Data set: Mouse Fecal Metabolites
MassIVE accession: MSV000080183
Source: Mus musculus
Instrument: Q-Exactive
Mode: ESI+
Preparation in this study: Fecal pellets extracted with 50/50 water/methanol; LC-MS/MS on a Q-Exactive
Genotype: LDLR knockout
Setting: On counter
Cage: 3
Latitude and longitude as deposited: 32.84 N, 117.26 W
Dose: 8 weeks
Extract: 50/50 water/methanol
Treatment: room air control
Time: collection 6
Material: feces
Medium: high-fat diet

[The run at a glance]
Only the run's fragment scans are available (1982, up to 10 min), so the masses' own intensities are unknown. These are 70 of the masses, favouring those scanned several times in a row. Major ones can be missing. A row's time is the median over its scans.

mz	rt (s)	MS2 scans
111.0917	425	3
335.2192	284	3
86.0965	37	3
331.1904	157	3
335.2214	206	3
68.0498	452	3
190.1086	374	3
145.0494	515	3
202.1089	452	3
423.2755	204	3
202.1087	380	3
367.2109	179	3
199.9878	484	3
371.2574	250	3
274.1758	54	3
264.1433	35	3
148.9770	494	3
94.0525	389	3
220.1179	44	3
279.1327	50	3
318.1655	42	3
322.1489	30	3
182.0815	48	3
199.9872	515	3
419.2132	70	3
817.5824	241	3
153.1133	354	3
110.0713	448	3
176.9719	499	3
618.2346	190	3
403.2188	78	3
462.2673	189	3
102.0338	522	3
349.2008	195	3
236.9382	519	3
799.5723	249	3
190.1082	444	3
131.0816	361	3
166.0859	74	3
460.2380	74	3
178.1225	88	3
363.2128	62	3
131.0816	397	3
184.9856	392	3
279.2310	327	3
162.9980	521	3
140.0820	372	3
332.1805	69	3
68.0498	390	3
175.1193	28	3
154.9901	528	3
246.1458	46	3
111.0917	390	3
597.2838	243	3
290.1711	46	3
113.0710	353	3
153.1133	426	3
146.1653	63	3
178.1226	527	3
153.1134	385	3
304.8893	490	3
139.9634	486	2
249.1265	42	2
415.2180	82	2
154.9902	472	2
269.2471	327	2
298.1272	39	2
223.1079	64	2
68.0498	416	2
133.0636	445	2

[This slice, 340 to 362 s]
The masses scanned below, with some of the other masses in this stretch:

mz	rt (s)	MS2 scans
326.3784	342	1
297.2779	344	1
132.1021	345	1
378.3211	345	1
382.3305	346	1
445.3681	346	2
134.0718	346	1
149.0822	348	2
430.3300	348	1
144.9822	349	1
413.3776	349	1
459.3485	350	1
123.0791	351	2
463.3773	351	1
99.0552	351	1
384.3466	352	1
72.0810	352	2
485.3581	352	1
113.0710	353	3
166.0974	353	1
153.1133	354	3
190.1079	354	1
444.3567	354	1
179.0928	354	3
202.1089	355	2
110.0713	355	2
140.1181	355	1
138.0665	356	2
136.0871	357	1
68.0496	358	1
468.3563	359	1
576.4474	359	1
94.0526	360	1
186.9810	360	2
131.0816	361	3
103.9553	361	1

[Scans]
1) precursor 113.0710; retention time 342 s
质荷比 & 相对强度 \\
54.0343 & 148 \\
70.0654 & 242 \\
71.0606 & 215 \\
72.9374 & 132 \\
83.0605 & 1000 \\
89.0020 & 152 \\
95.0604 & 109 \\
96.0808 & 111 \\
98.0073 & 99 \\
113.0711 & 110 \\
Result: C5H9N2O+; most likely C5H8N2O as [M+H]+. No structure assigned.
Assigned peaks: 113.0711 precursor | 95.0604 C5H7N2+ (loss of H2O) | 83.0605 C4H7N2+ (loss of CH2O) | 71.0606 C3H7N2+ (loss of C2H2O) | 70.0654 C4H8N+ (loss of HNCO) | 54.0343 C3H4N+ (loss of C2H5NO)

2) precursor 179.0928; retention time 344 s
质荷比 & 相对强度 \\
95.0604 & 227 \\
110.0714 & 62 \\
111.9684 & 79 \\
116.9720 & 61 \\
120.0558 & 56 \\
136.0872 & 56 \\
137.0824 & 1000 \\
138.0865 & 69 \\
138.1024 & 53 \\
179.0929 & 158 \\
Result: C8H11N4O+; most likely C8H10N4O as [M+H]+. No structure assigned.
Assigned peaks: 179.0929 precursor | 137.0824 C6H9N4+ (loss of C2H2O) | 136.0872 C7H10N3+ (loss of HNCO) | 120.0558 C6H6N3+ (loss of C2H5NO) | 110.0714 C5H8N3+ (loss of C3H3NO) | 95.0604 C5H7N2+ (loss of C3H4N2O)

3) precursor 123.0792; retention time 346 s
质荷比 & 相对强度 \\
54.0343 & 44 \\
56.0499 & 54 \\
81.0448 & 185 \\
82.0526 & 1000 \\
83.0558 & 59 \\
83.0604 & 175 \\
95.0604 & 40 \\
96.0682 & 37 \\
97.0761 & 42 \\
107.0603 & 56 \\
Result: Small ions: 83.0604 C4H7N2+, 81.0448 C4H5N2+, 56.0499 C3H6N+. Formula: undetermined. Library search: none.

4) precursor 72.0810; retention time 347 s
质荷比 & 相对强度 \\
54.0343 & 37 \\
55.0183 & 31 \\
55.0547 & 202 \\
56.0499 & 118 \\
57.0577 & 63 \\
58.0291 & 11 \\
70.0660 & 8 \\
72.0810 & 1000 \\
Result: The ion is C4H10N+. May be an in-source fragment.
Assigned peaks: 72.0810 precursor | 56.0499 C3H6N+ (loss of CH4) | 55.0547 C4H7+ (loss of NH3)

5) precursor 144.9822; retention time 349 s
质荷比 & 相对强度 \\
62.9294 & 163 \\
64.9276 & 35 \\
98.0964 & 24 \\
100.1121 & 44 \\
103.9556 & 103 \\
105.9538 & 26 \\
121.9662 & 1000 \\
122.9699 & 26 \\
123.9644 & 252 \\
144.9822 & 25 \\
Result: Reads as inorganic or metal-containing ion.

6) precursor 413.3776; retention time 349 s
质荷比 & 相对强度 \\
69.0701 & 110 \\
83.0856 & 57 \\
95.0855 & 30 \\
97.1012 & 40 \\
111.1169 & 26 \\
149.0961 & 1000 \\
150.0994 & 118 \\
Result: C29H49O+; most likely C29H48O as [M+H]+. No structure assigned.
Assigned peaks: 149.0961 C10H13O+ | 83.0856 C6H11+ | 69.0701 C5H9+
Candidates for C29H48O [M+H]+, with the chance of each: 0.10 CC(C)=CCCC(C)CCCC(C)CCCC1(C)CCc2c(C)cc(C)c(C)c2O1 (in silico) | 0.90 something else

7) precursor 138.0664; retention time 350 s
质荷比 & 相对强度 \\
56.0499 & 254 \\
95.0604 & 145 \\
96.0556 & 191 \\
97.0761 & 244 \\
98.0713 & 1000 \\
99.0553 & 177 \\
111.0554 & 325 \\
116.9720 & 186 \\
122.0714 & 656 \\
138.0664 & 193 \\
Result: Ion formula probably C6H8N3O+.
Assigned peaks: 138.0664 precursor | 111.0554 C5H7N2O+ (loss of HCN) | 99.0553 C4H7N2O+ (loss of C2HN) | 96.0556 C4H6N3+ (loss of C2H2O) | 95.0604 C5H7N2+ (loss of HNCO) | 56.0499 C3H6N+ (loss of C3H2N2O)

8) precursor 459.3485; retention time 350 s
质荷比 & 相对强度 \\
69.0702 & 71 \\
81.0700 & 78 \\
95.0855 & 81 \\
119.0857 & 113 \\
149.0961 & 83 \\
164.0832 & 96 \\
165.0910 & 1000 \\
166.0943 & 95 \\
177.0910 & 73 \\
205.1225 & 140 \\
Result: C29H47O4+; most likely C29H46O4 as [M+H]+. No structure assigned.
Assigned peaks: 205.1225 C13H17O2+ | 177.0910 C11H13O2+ | 165.0910 C10H13O2+ | 149.0961 C10H13O+ | 119.0857 C9H11+ | 95.0855 C7H11+ | 81.0700 C6H9+ | 69.0702 C5H9+
Candidates for C29H46O4 [M+H]+, with the chance of each: 0.14 CC(=CCCC(C)CCCC(C)CCCC1(C)CCc2c(C)c(O)c(C)c(C)c2O1)C(=O)O (in silico) | 0.10 Cc1c(C)c2c(c(C=O)c1O)CCC(C)(C(=O)CCC(C)CCCC(C)CCCC(C)C)O2 | 0.76 something else

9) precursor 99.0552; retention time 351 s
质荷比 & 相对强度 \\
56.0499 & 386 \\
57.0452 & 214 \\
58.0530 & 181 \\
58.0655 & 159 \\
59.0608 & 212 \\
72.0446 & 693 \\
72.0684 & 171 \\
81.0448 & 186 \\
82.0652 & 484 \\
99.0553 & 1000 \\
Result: C4H7N2O+; most likely C4H6N2O as [M+H]+. No structure assigned.
Assigned peaks: 99.0553 precursor | 81.0448 C4H5N2+ (loss of H2O) | 72.0446 C3H6NO+ (loss of HCN) | 57.0452 C2H5N2+ (loss of C2H2O) | 56.0499 C3H6N+ (loss of HNCO)

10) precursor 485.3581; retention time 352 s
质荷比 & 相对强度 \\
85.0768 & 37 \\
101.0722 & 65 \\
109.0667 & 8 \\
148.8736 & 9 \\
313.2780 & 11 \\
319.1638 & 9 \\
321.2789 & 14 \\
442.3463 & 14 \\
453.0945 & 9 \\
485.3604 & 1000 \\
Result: Ion formula probably C31H49O4+. This scan alone may not settle the call.

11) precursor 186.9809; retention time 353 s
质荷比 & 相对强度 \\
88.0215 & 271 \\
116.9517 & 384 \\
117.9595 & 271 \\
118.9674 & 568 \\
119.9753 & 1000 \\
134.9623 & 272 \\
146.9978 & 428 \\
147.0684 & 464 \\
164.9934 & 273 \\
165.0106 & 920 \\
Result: Reads as inorganic or metal-containing ion. This scan alone may not settle the call.

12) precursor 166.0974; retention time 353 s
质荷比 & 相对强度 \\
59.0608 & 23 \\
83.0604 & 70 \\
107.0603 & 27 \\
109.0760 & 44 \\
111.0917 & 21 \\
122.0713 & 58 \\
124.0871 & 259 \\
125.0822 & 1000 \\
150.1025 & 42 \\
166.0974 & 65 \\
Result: Ion formula probably C8H12N3O+. This ion alone may not settle the call.
Assigned peaks: 166.0974 precursor | 124.0871 C6H10N3+ (loss of C2H2O) | 122.0713 C6H8N3+ (loss of C2H4O) | 109.0760 C6H9N2+ (loss of C2H3NO) | 83.0604 C4H7N2+ (loss of C4H5NO)

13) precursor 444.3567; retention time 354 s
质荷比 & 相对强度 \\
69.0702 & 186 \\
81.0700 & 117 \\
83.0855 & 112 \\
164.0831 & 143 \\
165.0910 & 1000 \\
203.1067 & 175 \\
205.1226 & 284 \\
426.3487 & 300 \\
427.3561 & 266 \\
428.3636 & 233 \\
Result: The ion is C29H47O3+. What was isolated is the M+1 isotope of that ion.

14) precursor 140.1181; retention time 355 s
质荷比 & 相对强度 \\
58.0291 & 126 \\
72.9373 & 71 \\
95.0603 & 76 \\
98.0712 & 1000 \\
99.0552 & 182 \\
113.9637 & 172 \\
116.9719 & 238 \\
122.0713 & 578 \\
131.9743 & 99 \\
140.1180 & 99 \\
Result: C7H14N3+; most likely C7H13N3 as [M+H]+. No structure assigned.

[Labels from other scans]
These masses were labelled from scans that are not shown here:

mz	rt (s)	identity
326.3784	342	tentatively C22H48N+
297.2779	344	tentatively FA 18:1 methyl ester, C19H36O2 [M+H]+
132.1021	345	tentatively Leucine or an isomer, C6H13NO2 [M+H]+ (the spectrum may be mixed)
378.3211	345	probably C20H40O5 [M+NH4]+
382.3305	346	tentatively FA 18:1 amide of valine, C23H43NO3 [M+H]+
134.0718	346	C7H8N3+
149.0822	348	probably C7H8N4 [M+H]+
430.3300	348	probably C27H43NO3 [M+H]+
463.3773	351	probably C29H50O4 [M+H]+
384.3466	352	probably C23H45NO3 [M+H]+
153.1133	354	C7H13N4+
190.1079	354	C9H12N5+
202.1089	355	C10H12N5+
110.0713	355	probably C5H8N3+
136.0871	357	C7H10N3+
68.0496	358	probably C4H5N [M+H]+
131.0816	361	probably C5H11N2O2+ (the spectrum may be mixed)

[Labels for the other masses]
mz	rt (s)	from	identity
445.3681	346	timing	probably [M+H-H2O]+ of the molecule that gives 463.3773 (C29H50O4)
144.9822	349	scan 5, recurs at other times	probably an inorganic or metal-containing ion (perhaps background, or a peak's tail)
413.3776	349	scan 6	probably C29H48O [M+H]+
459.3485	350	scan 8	probably C29H46O4 [M+H]+
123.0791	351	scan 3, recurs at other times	no label (perhaps background, or a peak's tail)
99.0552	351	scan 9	probably C4H6N2O [M+H]+
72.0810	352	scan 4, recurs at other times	C4H10N+ (perhaps background, or a peak's tail)
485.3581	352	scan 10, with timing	tentatively C31H49O4+, though it may just be [M+Na]+ of the molecule that gives 463.3773 (C29H50O4)
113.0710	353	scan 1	probably C5H8N2O [M+H]+
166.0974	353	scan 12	tentatively C8H12N3O+
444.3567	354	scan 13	perhaps an isotope peak of C29H47O3+
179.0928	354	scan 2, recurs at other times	probably C8H10N4O [M+H]+ (perhaps background, or a peak's tail)
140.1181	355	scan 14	probably C7H13N3 [M+H]+
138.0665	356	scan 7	tentatively C6H8N3O+
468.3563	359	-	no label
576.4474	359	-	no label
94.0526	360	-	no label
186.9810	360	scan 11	probably an inorganic or metal-containing ion
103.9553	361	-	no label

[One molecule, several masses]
- At 351 s, 2 masses probably come from one molecule, C29H50O4: 463.3773 [M+H]+ and 445.3681 [M+H-H2O]+.